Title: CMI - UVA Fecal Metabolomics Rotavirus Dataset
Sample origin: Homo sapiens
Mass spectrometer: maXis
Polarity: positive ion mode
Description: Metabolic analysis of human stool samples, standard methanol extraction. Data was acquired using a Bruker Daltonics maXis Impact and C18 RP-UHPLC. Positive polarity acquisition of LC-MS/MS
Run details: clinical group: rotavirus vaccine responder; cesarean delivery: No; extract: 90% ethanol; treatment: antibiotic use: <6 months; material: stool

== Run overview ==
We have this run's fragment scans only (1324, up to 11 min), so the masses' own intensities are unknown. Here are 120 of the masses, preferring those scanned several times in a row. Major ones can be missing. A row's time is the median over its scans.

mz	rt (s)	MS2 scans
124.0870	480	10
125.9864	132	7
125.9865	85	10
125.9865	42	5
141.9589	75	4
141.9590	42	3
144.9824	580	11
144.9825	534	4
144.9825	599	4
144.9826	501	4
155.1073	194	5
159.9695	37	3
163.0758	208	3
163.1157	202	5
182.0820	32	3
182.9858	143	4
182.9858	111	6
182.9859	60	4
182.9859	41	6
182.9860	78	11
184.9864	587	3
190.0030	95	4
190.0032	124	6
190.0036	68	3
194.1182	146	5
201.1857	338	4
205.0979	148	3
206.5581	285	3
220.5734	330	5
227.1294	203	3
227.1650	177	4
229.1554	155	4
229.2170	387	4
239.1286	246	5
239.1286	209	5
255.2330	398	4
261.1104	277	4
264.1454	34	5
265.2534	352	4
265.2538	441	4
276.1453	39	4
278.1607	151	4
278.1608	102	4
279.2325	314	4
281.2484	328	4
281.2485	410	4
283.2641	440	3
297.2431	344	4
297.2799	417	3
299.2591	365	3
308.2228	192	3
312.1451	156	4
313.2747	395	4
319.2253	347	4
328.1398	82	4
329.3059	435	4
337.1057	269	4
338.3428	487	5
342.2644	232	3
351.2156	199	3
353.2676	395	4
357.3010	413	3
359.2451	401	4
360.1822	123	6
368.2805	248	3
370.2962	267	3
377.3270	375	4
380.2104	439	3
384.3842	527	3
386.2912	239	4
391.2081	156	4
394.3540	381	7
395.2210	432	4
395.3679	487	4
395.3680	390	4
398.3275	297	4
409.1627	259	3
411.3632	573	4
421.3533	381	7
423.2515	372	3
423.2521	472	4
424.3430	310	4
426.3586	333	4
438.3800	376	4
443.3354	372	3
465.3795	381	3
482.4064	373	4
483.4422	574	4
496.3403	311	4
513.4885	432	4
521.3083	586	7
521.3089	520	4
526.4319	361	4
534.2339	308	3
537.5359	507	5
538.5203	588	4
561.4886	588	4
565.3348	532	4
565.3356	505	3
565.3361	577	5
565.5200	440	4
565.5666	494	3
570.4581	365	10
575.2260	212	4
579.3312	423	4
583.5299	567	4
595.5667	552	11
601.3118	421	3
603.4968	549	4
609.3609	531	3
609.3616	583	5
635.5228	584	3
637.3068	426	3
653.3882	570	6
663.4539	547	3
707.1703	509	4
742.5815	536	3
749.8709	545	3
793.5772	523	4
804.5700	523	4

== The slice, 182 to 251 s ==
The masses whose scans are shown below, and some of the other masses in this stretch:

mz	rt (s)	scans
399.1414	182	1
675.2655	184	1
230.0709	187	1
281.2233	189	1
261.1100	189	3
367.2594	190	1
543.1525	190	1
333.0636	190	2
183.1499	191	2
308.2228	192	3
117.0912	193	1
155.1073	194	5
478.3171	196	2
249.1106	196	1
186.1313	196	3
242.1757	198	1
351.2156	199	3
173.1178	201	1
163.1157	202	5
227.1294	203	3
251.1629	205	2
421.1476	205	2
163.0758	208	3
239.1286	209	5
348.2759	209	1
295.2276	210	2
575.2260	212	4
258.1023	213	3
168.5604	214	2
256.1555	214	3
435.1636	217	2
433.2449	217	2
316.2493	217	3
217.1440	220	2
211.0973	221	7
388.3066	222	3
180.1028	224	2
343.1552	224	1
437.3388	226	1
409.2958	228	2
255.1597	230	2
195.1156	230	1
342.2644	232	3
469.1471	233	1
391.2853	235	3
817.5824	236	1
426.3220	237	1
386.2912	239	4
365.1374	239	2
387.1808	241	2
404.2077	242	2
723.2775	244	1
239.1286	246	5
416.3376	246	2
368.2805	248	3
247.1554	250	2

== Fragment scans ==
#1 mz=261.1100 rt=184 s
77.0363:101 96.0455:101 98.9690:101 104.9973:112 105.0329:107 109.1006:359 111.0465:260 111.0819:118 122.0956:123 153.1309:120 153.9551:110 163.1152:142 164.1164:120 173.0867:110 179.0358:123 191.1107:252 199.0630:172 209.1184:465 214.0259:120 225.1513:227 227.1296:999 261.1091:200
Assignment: Tentative composition C13H18NaO4+. Another ion of the same compound would help confirm this. Some main peaks are unassigned, so the spectrum may be mixed.

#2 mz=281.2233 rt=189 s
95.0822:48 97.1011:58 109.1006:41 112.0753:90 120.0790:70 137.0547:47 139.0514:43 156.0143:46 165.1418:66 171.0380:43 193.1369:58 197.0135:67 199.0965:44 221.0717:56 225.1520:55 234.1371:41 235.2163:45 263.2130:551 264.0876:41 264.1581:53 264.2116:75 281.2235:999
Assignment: The ion is C16H29N2O2+. (p = 0.96).
Annotated peaks: 97.1011 = C7H13+; 109.1006 = C8H13+; 112.0753 = C6H10NO+; 139.0514 = C6H7N2O2+; 235.2163 = C15H27N2+ (loss of CH2O2); 263.2130 = C16H27N2O+ (loss of H2O); 281.2235 = precursor

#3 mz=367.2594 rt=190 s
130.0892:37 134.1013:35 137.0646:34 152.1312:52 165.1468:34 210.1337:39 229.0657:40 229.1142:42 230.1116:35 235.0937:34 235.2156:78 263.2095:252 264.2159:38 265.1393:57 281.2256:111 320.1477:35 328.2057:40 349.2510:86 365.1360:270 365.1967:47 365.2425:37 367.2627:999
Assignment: Neutral losses: C5H8O4 to 235.2156.

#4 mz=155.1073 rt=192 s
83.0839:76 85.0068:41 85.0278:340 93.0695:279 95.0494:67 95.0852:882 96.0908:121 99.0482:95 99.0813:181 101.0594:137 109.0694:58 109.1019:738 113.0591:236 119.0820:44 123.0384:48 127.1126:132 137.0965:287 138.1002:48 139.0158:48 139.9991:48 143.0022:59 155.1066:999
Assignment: The ion is C9H15O2+. (p = 1.00).
Annotated peaks: 85.0278 = C4H5O2+ (loss of C5H10); 93.0695 = C7H9+ (loss of C2H6O2); 95.0494 = C6H7O+ (loss of C3H8O); 95.0852 = C7H11+ (loss of C2H4O2); 99.0813 = C6H11O+ (loss of C3H4O); 101.0594 = C5H9O2+ (loss of C4H6); 109.1019 = C8H13+ (loss of CH2O2); 113.0591 = C6H9O2+ (loss of C3H6); 127.1126 = C8H15O+ (loss of CO); 137.0965 = C9H13O+ (loss of H2O); 155.1066 = precursor

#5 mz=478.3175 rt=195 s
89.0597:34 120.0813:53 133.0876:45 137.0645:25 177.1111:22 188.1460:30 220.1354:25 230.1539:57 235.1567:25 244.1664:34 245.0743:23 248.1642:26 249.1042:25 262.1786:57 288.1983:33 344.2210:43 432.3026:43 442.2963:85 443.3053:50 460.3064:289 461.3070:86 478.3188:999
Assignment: The ion is C27H44NO6+. (p = 0.93).
Annotated peaks: 120.0813 = C8H10N+; 230.1539 = C15H20NO+; 248.1642 = C15H22NO2+; 344.2210 = C21H30NO3+; 442.2963 = C27H40NO4+ (loss of 2 H2O); 443.3053 = C27H41NO4+•; 460.3064 = C27H42NO5+ (loss of H2O); 478.3188 = precursor
Structure candidates for C27H43NO6 [M+H]+, most likely first: Pingbeimine C, CC1CCC2N(C1)CC1C(C(O)CC3(O)C1CC1C3C(O)C(=O)C3CC(O)CCC31C)C2(C)O 20%; CC(C)(O)CCC(O)C(C)(O)C1CC=C2C3=CC(=NO)C4CC(O)C(O)CC4(C)C3CCC21C 9%; not listed 71%

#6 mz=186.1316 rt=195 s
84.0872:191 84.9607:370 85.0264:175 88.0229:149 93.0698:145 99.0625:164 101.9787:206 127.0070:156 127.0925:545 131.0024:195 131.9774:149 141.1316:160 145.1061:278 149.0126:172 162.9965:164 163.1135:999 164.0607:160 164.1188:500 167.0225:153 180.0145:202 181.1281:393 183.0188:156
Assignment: No confident match or formula.

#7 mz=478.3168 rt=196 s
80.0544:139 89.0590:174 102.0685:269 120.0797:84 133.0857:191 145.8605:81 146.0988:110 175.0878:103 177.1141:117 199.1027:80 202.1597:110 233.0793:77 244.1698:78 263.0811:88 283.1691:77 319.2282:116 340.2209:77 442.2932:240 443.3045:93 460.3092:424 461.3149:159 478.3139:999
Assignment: Tentative composition C27H44NO6+.

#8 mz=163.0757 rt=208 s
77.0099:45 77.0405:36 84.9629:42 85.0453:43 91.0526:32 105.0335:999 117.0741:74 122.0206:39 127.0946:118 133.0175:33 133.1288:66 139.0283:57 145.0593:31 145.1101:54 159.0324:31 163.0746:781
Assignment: The ion is C10H11O2+. Possibly formed in the source. (p = 0.99).
Annotated peaks: 105.0335 = C7H5O+ (loss of C3H6O); 163.0746 = precursor

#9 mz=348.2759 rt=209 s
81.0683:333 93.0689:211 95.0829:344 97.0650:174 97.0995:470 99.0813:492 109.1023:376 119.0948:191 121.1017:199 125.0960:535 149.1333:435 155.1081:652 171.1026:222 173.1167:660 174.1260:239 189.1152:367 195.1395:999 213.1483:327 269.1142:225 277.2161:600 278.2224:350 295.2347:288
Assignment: Ion C18H38NO5+, likely [M+NH4]+ of C18H34O5; structure open.

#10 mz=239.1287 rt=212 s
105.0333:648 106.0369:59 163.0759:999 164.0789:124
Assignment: Ion C13H19O4+, likely [M+H]+ of C13H18O4; structure open. (p = 1.00). Class: Benzene and substituted derivatives.
Annotated peaks: 105.0333 = C7H5O+; 163.0759 = C10H11O2+ (loss of C3H8O2)

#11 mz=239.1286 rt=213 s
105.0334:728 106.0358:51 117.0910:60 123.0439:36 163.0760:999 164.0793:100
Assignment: Ion C13H19O4+, likely [M+H]+ of C13H18O4; structure open. (p = 1.00). Class: Benzene and substituted derivatives.
Annotated peaks: 105.0334 = C7H5O+; 117.0910 = C6H13O2+; 163.0760 = C10H11O2+ (loss of C3H8O2)

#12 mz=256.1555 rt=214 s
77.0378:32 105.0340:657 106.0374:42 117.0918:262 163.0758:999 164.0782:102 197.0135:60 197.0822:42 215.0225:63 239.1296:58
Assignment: Ion C13H22NO4+, likely [M+NH4]+ of C13H18O4; structure open. (p = 1.00). Class: Benzene and substituted derivatives.
Annotated peaks: 105.0340 = C7H5O+; 117.0918 = C6H13O2+; 163.0758 = C10H11O2+; 197.0822 = C10H13O4+ (loss of C3H9N)
Structure candidates for C13H18O4 [M+NH4]+, most likely first: 1-(2-hydroxypropoxy)propan-2-yl benzoate, CC(O)COCC(C)OC(=O)c1ccccc1 28%; 1-(1-hydroxypropan-2-yloxy)propan-2-yl benzoate, CC(CO)OCC(C)OC(=O)c1ccccc1 9%; 2-(2-hydroxypropoxy)propyl benzoate, CC(O)COC(C)COC(=O)c1ccccc1 7%; 2-(1-hydroxypropan-2-yloxy)propyl benzoate, CC(CO)OC(C)COC(=O)c1ccccc1 3%; not listed 53%

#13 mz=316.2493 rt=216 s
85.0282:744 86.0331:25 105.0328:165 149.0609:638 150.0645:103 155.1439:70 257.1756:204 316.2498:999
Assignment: Lipid: CAR 10:0 (C17H33NO4, [M+H]+).
Annotated peaks: 85.0282 = C4H5O2+; 105.0328 = C7H5O+; 149.0609 = C9H9O2+; 155.1439 = C10H19O+; 257.1756 = C14H25O4+ (loss of C3H9N); 316.2498 = precursor

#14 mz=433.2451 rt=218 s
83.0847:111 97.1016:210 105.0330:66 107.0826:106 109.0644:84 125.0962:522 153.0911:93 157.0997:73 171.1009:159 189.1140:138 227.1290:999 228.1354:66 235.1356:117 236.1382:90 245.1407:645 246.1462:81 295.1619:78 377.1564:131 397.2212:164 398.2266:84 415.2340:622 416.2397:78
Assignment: Tentative composition C21H37O9+.
Annotated peaks: 83.0847 = C6H11+; 97.1016 = C7H13+; 105.0330 = C7H5O+; 109.0644 = C7H9O+; 125.0962 = C8H13O+; 153.0911 = C9H13O2+; 171.1009 = C9H15O3+; 227.1290 = C12H19O4+; 397.2212 = C21H33O7+ (loss of 2 H2O); 415.2340 = C21H35O8+ (loss of H2O)

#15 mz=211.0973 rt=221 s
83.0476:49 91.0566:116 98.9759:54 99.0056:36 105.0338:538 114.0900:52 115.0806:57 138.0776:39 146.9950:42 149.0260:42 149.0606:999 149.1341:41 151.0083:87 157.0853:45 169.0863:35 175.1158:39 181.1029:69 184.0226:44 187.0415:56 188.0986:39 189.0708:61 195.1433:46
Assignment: Ion C11H15O4+, likely [M+H]+ of C11H14O4; structure open. (p = 0.97). Class: Benzene and substituted derivatives.
Annotated peaks: 105.0338 = C7H5O+; 149.0606 = C9H9O2+ (loss of C2H6O2); 157.0853 = C8H13O3+ (loss of C3H2O)
Structure candidates for C11H14O4 [M+H]+, most likely first: 2-(2-Hydroxyethoxy)ethyl benzoate, O=C(OCCOCCO)c1ccccc1 38%; 2-(methoxymethoxy)ethyl benzoate, COCOCCOC(=O)c1ccccc1 22%; not listed 40%

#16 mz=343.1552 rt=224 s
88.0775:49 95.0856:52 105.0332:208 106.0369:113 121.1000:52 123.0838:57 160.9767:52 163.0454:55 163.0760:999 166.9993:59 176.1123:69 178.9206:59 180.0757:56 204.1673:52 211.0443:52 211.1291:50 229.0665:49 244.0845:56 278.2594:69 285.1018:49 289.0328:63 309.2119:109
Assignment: [M+H]+ of C20H22O5; probably Di(propylene glycol) dibenzoate, CC(COCC(C)OC(=O)c1ccccc1)OC(=O)c1ccccc1 or a near isomer. (p = 0.75). Class: Benzene and substituted derivatives.
Annotated peaks: 95.0856 = C7H11+; 105.0332 = C7H5O+; 163.0760 = C10H11O2+
Structure candidates for C20H22O5 [M+H]+, most likely first: Di(propylene glycol) dibenzoate, CC(COCC(C)OC(=O)c1ccccc1)OC(=O)c1ccccc1 43%; 3-(3-benzoyloxypropoxy)propyl benzoate, O=C(OCCCOCCCOC(=O)c1ccccc1)c1ccccc1 7%; 2-(2-benzoyloxypropoxy)propyl benzoate, CC(COC(=O)c1ccccc1)OCC(C)OC(=O)c1ccccc1 5%; not listed 45%

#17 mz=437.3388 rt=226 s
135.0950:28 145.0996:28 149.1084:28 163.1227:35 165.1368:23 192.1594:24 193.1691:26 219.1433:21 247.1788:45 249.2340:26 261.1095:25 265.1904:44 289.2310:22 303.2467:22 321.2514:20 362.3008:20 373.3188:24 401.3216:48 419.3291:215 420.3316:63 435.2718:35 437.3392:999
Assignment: Tentative composition C25H45N2O4+. (p = 0.82).
Annotated peaks: 149.1084 = C9H13N2+; 163.1227 = C10H15N2+; 192.1594 = C9H22NO3+; 193.1691 = C12H21N2+; 249.2340 = C16H29N2+; 265.1904 = C15H25N2O2+; 419.3291 = C25H43N2O3+ (loss of H2O); 437.3392 = precursor

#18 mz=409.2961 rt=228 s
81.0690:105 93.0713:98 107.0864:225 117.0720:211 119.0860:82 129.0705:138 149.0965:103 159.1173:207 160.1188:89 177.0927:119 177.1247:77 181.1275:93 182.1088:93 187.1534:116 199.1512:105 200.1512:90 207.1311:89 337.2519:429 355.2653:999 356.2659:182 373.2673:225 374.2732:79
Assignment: The ion is C24H41O5+. (p = 1.00). Class: Steroids and steroid derivatives.
Annotated peaks: 107.0864 = C8H11+; 119.0860 = C9H11+; 129.0705 = C10H9+; 149.0965 = C10H13O+; 159.1173 = C12H15+; 337.2519 = C24H33O+; 355.2653 = C24H35O2+ (loss of 3 H2O)
Structure candidates for C24H40O5 [M+H]+, most likely first: Muricholic acid, CC(CCC(=O)O)C1CCC2C3C(O)C(O)C4CC(O)CCC4(C)C3CCC12C 7%; cholic acid, CC(CCC(=O)O)C1CCC2C3C(O)CC4CC(O)CCC4(C)C3CC(O)C12C 5%; 3alpha,12alpha,16alpha-Trihydroxy-5beta-cholan-24-oic Acid, CC(CCC(=O)O)C1C(O)CC2C3CCC4CC(O)CCC4(C)C3CC(O)C21C 3%; not listed 85%

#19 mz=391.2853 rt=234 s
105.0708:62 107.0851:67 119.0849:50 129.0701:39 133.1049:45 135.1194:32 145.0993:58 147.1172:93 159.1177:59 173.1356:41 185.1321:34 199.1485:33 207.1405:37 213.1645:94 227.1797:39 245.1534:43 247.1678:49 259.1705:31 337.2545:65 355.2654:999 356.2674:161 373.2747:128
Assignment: The ion is C24H39O4+. (p = 1.00). Class: Steroids and steroid derivatives.
Annotated peaks: 105.0708 = C8H9+; 107.0851 = C8H11+; 119.0849 = C9H11+; 147.1172 = C11H15+; 159.1177 = C12H15+; 213.1645 = C16H21+; 245.1534 = C16H21O2+; 337.2545 = C24H33O+ (loss of 3 H2O); 355.2654 = C24H35O2+ (loss of 2 H2O); 373.2747 = C24H37O3+ (loss of H2O)

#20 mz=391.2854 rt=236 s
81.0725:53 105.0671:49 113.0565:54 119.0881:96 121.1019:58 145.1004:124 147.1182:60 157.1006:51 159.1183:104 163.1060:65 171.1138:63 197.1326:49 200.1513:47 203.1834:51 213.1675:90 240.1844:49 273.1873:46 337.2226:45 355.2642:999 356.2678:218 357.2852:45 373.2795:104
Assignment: The ion is C24H39O4+. (p = 1.00). Class: Steroids and steroid derivatives.
Annotated peaks: 121.1019 = C9H13+; 157.1006 = C12H13+; 197.1326 = C15H17+; 355.2642 = C24H35O2+ (loss of 2 H2O)
Structure candidates for C24H38O4 [M+H]+, most likely first: 3a,7k-chenodeoxy-cholic-acid, CC(CCC(=O)O)C1CCC2C3C(=O)CC4CC(O)CCC4(C)C3CCC12C 4%; 7alpha-hydroxy-3-oxo-5beta-cholan-24-oate, CC(CCC(=O)O)C1CCC2C3C(O)CC4CC(=O)CCC4(C)C3CCC12C 4%; 12alpha-hydroxy-3-oxo-5beta-cholan-24-oate, CC(CCC(=O)O)C1CCC2C3CCC4CC(=O)CCC4(C)C3CC(O)C12C 3%; not listed 89%

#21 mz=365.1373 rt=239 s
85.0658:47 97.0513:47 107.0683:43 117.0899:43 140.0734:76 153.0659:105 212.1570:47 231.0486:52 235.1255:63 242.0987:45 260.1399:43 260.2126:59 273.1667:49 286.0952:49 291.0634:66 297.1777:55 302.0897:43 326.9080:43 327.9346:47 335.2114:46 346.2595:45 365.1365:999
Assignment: Tentative composition C20H22NaO5+. This scan alone may not settle the call.

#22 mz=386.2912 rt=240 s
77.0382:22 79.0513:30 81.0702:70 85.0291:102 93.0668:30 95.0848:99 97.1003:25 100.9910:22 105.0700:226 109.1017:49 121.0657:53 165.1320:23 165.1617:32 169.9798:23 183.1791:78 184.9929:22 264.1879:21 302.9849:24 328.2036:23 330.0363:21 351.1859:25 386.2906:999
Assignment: The ion is C21H40NO5+. (p = 0.96).
Annotated peaks: 77.0382 = C6H5+; 81.0702 = C6H9+; 85.0291 = C4H5O2+; 95.0848 = C7H11+; 105.0700 = C8H9+; 109.1017 = C8H13+; 121.0657 = C8H9O+; 386.2906 = precursor
Structure candidates for C21H36O5 [M+NH4]+, most likely first: Carboprost, CCCCCC(C)(O)C=CC1C(O)CC(O)C1CC=CCCCC(=O)O 17%; not listed 83%

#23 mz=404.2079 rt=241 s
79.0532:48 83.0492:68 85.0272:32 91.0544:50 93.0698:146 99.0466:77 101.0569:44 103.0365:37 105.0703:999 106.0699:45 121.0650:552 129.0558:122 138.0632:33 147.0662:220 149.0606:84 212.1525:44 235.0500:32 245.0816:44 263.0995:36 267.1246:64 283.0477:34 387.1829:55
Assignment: Ion C22H30NO6+, likely [M+NH4]+ of C22H26O6; structure open. (p = 0.93).
Annotated peaks: 83.0492 = C5H7O+; 91.0544 = C7H7+; 93.0698 = C7H9+; 105.0703 = C8H9+; 121.0650 = C8H9O+; 129.0558 = C6H9O3+; 147.0662 = C6H11O4+; 149.0606 = C9H9O2+; 245.0816 = C14H13O4+; 267.1246 = C14H19O5+; 387.1829 = C22H27O6+ (loss of NH3)
Structure candidates for C22H26O6 [M+NH4]+, most likely first: Cc1ccc(C2OC3COC(c4ccc(C)cc4)OC3C(C(O)CO)O2)cc1 46%; Cc1ccc(C2OCC(C(O)C(O)C3COC(c4ccc(C)cc4)O3)O2)cc1 8%; Cc1ccccc1C1OC2COC(c3ccccc3C)OC2C(C(O)CO)O1 5%; Cc1ccc(C2OCC(C3OC(c4ccc(C)cc4)OC3C(O)CO)O2)cc1 5%; not listed 36%

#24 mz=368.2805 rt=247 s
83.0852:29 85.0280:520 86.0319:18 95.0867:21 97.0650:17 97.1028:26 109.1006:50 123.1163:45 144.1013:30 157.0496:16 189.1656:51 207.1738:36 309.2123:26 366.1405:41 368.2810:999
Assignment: The ion is C21H38NO4+. (p = 1.00). Class: Fatty Acyls.
Annotated peaks: 83.0852 = C6H11+; 85.0280 = C4H5O2+; 109.1006 = C8H13+; 123.1163 = C9H15+; 144.1013 = C7H14NO2+; 207.1738 = C14H23O+; 368.2810 = precursor

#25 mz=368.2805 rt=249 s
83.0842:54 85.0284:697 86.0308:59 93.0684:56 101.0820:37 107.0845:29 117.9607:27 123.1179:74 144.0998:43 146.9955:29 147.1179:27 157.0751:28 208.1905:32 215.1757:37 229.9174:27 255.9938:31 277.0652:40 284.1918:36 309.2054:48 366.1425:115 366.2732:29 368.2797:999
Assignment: The ion is C21H38NO4+. (p = 0.97). Class: Fatty Acyls.
Annotated peaks: 85.0284 = C4H5O2+; 123.1179 = C9H15+; 309.2054 = C18H29O4+ (loss of C3H9N); 368.2797 = precursor

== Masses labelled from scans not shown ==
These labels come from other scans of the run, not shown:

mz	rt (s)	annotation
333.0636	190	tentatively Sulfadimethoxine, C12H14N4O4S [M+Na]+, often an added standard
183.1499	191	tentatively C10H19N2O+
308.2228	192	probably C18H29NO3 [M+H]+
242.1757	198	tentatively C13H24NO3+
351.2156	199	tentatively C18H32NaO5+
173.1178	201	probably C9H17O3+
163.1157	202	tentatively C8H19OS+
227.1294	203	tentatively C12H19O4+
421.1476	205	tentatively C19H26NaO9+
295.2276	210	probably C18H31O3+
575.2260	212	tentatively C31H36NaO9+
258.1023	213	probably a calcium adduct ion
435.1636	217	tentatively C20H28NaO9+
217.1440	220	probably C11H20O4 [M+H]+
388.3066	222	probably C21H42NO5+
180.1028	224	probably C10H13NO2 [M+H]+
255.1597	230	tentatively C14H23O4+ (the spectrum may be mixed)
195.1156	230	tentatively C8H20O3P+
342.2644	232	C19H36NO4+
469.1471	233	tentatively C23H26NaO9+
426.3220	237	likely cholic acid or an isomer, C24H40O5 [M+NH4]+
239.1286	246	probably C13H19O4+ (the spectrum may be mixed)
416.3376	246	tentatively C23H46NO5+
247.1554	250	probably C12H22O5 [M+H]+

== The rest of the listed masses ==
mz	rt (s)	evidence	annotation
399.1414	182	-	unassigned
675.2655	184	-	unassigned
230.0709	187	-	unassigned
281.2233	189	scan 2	C16H29N2O2+
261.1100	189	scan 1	tentatively C13H18NaO4+ (the spectrum may be mixed)
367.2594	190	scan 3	unassigned
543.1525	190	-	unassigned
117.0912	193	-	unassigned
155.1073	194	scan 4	C9H15O2+
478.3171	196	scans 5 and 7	C27H44NO6+
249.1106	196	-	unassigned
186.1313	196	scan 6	unassigned
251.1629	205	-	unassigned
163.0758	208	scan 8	C10H11O2+
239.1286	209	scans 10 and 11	probably C13H18O4 [M+H]+
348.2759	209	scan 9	probably C18H34O5 [M+NH4]+
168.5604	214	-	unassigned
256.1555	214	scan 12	probably C13H18O4 [M+NH4]+
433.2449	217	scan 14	tentatively C21H37O9+
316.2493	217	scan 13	CAR 10:0, C17H33NO4 [M+H]+
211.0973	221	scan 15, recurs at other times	probably C11H14O4 [M+H]+ (perhaps background, or a peak's tail)
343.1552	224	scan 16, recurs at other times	likely Di(propylene glycol) dibenzoate or an isomer, C20H22O5 [M+H]+, usually a lab contaminant (perhaps background, or a peak's tail)
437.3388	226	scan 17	tentatively C25H45N2O4+
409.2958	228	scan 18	C24H41O5+
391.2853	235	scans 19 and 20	C24H39O4+
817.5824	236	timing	probably [2M+H]+ of the molecule that gives 426.3220 (likely cholic acid or an isomer)
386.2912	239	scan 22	C21H40NO5+
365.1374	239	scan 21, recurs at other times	tentatively C20H22NaO5+ (perhaps background, or a peak's tail)
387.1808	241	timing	probably [M+H]+ of the molecule that gives 404.2077 (C22H26O6)
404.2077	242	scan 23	probably C22H26O6 [M+NH4]+
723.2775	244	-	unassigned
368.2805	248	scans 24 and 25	C21H38NO4+

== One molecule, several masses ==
- At 237 s, 2 masses probably come from one molecule, likely cholic acid or an isomer (C24H40O5): 426.3220 [M+NH4]+ and 817.5824 [2M+H]+.
- At 242 s, 2 masses probably come from one molecule, C22H26O6: 404.2077 [M+NH4]+ and 387.1808 [M+H]+.